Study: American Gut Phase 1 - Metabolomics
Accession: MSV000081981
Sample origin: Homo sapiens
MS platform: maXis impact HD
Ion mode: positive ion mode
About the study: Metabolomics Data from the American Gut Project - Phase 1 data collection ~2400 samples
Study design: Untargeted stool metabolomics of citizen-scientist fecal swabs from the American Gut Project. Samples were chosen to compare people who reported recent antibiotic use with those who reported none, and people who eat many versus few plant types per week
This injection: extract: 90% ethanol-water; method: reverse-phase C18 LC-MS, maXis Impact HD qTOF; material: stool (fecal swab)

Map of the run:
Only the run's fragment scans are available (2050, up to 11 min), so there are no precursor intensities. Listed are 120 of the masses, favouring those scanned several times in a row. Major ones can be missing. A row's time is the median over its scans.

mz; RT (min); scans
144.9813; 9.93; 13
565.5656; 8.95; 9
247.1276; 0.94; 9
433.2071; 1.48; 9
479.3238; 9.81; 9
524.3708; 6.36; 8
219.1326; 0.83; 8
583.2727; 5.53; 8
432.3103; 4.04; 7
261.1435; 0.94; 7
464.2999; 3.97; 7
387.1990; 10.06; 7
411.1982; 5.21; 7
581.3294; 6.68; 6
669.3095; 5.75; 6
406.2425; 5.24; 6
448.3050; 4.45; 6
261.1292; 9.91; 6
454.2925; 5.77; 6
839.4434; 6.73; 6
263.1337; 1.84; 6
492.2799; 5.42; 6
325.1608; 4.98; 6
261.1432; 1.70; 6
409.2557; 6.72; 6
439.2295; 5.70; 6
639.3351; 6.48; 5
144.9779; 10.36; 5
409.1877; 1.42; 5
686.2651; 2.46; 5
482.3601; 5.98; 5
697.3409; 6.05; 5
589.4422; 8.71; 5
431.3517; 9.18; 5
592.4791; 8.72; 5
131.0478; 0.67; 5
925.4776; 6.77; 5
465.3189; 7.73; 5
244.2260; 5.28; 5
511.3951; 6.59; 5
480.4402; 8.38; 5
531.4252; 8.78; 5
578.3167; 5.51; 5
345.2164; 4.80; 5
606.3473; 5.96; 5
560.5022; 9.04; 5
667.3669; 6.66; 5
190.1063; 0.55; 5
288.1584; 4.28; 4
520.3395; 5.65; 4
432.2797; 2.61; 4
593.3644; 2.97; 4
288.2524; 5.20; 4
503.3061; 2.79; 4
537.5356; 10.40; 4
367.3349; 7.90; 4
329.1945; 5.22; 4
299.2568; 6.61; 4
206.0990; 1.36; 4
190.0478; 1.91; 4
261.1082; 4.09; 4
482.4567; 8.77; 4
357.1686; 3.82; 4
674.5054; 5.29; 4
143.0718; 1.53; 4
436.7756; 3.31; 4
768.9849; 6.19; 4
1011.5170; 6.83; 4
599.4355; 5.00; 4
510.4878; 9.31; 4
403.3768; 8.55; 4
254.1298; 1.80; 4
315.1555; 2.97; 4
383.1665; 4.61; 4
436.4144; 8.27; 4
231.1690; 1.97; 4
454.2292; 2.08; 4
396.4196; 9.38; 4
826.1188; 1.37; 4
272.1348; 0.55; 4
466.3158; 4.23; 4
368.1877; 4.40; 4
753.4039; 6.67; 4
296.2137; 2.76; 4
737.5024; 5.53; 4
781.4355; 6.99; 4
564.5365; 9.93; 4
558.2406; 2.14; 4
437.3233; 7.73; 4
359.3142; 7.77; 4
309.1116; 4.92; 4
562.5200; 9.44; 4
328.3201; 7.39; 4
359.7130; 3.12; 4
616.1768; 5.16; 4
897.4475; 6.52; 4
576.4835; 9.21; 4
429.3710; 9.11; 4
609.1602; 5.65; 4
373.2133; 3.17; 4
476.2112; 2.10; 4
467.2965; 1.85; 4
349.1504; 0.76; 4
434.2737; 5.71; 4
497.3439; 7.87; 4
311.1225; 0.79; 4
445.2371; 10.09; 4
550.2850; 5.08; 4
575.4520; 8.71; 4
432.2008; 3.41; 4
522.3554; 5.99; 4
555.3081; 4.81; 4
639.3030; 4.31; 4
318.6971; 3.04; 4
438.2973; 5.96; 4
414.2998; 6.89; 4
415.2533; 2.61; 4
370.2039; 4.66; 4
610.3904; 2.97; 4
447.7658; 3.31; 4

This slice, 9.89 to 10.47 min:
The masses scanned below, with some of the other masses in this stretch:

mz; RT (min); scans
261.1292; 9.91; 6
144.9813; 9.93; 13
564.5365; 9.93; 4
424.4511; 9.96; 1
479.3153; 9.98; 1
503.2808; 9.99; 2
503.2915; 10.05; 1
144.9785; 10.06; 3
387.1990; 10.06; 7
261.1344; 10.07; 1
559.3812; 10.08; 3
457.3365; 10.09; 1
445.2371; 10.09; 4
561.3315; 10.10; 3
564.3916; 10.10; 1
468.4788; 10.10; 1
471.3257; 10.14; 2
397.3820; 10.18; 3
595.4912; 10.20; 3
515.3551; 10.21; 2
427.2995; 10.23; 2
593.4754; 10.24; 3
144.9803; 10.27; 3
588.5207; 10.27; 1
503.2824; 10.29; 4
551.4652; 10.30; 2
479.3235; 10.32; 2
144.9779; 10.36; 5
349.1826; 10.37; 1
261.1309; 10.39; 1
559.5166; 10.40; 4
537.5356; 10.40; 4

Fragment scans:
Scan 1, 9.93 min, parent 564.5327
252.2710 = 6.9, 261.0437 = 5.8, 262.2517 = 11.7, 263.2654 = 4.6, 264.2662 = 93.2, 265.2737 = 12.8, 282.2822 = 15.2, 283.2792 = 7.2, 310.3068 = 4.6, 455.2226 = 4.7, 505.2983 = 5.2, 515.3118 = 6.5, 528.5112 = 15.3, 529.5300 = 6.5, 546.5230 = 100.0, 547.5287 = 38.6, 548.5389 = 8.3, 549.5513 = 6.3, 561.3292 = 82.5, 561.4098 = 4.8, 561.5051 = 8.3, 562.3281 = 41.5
Ion C36H70NO3+, likely [M+H]+ of C36H69NO3; structure open. Estimated probability 0.96. Likely class: Sphingolipids.
Peak formulas, by exact mass: 262.2517 C18H32N+ | 264.2662 C18H34N+ | 310.3068 C20H40NO+ | 528.5112 C36H66NO+ (2 H2O lost) | 546.5230 C36H68NO2+ (H2O lost)

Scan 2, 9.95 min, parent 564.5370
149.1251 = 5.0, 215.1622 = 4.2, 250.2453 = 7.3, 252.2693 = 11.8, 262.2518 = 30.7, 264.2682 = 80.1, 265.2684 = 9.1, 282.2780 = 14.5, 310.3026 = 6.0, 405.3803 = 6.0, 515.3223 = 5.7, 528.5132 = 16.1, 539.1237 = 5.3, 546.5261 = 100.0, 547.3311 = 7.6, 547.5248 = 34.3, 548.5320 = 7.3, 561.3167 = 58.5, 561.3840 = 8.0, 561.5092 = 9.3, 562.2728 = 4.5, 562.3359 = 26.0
Composition C36H70NO3+; not identified further.

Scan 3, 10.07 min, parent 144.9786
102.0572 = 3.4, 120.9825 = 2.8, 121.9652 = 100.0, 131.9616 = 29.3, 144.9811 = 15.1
Reads as inorganic or metal-containing ion. This scan alone may not settle the call. Estimated probability 0.56.

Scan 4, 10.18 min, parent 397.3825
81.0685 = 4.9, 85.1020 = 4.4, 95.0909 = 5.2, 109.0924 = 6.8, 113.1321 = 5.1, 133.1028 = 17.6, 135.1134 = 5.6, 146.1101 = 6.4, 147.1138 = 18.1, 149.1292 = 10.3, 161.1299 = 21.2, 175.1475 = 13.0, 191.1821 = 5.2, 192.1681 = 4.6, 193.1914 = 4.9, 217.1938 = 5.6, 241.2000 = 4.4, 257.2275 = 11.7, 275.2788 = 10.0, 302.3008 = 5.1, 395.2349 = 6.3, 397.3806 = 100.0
Composition C29H49+; not identified further.

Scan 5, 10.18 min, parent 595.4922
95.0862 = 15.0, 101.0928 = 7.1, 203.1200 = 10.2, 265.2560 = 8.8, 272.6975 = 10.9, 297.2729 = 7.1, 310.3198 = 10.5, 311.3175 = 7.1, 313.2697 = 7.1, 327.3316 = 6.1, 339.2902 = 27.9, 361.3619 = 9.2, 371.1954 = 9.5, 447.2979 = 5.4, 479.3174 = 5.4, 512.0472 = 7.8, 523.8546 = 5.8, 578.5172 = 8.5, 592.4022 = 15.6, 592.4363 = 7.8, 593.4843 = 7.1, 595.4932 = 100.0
Best ion formula, uncertain: C36H67O6+.

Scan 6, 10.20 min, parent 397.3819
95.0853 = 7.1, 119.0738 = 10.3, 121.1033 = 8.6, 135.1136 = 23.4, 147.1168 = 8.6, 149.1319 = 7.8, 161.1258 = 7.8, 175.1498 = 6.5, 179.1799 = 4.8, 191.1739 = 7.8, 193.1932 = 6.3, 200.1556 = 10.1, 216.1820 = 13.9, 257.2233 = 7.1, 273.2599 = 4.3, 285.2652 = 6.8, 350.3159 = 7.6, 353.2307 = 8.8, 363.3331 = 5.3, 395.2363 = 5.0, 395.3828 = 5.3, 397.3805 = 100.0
Composition C29H49+; not identified further. This scan alone may not settle the call.

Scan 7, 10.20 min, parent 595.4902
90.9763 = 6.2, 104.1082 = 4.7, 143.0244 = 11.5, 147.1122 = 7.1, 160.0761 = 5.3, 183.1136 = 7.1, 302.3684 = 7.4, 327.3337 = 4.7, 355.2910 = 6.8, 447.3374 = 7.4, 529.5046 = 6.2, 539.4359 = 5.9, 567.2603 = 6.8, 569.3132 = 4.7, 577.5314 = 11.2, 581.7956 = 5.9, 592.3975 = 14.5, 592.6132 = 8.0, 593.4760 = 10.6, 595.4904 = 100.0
Best ion formula, uncertain: C36H67O6+. This scan alone may not settle the call.

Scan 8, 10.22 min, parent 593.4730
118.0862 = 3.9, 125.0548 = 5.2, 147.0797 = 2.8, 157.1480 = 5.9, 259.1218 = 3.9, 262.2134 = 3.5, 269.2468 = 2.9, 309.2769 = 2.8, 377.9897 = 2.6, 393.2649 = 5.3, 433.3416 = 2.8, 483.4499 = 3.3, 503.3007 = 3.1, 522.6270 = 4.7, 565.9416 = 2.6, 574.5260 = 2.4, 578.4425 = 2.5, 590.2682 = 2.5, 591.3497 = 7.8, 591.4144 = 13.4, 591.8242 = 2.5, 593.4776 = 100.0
Best ion formula, uncertain: C36H65O6+. This scan alone may not settle the call.

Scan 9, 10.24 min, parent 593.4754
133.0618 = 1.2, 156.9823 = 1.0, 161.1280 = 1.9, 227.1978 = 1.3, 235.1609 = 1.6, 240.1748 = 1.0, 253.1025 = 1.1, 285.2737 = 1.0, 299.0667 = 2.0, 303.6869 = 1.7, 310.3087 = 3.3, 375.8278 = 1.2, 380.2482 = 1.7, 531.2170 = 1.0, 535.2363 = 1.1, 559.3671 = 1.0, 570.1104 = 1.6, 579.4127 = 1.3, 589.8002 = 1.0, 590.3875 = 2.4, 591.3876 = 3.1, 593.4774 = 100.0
Best ion formula, uncertain: C36H65O6+. This scan alone may not settle the call.

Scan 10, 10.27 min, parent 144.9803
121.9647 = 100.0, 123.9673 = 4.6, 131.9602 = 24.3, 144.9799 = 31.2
Best ion formula, uncertain: C2H7ClO3P+. This scan alone may not settle the call. Some main peaks are unassigned, so the spectrum may be mixed.

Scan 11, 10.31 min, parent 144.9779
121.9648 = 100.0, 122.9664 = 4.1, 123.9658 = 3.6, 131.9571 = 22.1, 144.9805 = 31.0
Reads as inorganic or metal-containing ion. Estimated probability 0.80.

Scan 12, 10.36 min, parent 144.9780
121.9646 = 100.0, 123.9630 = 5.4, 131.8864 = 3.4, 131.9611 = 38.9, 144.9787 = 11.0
Reads as inorganic or metal-containing ion. This scan alone may not settle the call. Estimated probability 0.72.

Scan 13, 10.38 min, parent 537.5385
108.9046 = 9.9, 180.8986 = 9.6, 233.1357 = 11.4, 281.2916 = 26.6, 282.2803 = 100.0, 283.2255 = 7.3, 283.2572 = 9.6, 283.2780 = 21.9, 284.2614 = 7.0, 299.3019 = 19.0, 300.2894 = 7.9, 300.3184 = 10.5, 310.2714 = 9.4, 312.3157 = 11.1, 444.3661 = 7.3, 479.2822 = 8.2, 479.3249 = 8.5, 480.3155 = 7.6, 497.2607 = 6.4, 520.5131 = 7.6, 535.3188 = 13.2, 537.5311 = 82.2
Best ion formula, uncertain: C34H69N2O2+. This scan alone may not settle the call.

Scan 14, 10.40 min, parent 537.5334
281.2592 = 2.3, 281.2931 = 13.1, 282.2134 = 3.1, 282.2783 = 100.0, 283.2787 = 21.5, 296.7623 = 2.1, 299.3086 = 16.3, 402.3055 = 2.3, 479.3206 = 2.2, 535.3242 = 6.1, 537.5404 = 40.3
Tentatively N-[2-(hexadecanoylamino)ethyl]hexadecanamide, CCCCCCCCCCCCCCCC(=O)NCCNC(=O)CCCCCCCCCCCCCCC or a related isomer (C34H68N2O2, [M+H]+). Estimated probability 0.63. Likely class: Fatty Acyls. This scan alone may not settle the call.
Peak formulas, by exact mass: 281.2931 C18H37N2+ | 282.2783 C18H36NO+

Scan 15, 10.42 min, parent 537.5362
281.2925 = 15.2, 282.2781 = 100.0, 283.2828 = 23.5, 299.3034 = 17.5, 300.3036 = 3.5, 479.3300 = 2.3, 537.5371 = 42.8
Tentatively N-[2-(hexadecanoylamino)ethyl]hexadecanamide, CCCCCCCCCCCCCCCC(=O)NCCNC(=O)CCCCCCCCCCCCCCC or a related isomer (C34H68N2O2, [M+H]+). Estimated probability 0.68.
Peak formulas, by exact mass: 281.2925 C18H37N2+ | 282.2781 C18H36NO+ | 299.3034 C18H39N2O+ | 537.5371 C34H69N2O2+ precursor

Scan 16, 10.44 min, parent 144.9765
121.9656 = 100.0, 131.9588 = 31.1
Reads as inorganic or metal-containing ion. This scan alone may not settle the call. Estimated probability 0.64.

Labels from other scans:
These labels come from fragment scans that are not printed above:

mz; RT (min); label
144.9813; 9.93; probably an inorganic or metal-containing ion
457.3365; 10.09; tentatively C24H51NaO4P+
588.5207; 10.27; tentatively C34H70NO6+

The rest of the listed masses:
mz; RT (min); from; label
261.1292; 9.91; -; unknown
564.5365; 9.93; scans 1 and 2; probably C36H69NO3 [M+H]+
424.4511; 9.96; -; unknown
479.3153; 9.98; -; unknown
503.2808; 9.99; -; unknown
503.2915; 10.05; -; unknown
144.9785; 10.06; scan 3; probably an inorganic or metal-containing ion
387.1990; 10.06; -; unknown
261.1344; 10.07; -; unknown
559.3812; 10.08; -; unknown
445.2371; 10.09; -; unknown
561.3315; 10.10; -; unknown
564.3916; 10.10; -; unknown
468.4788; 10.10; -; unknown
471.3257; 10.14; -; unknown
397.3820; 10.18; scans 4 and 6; probably C29H49+
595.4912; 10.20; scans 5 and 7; tentatively C36H67O6+
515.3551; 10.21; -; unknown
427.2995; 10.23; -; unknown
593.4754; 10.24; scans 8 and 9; tentatively C36H65O6+
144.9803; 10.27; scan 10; tentatively C2H7ClO3P+ (the spectrum may be mixed)
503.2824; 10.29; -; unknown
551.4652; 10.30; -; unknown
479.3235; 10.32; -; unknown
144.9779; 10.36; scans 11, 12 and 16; probably an inorganic or metal-containing ion
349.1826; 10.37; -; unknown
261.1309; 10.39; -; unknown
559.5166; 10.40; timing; probably [M+Na]+ of the molecule that gives 537.5356 (tentatively N-[2-(hexadecanoylamino)ethyl]hexadecanamide or an isomer), usually a lab contaminant
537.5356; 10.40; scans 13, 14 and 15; tentatively N-[2-(hexadecanoylamino)ethyl]hexadecanamide or an isomer, C34H68N2O2 [M+H]+, usually a lab contaminant

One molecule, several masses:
- At 10.40 min, 2 masses probably come from one molecule, tentatively N-[2-(hexadecanoylamino)ethyl]hexadecanamide or an isomer (C34H68N2O2), usually a lab contaminant: 537.5356 [M+H]+ and 559.5166 [M+Na]+.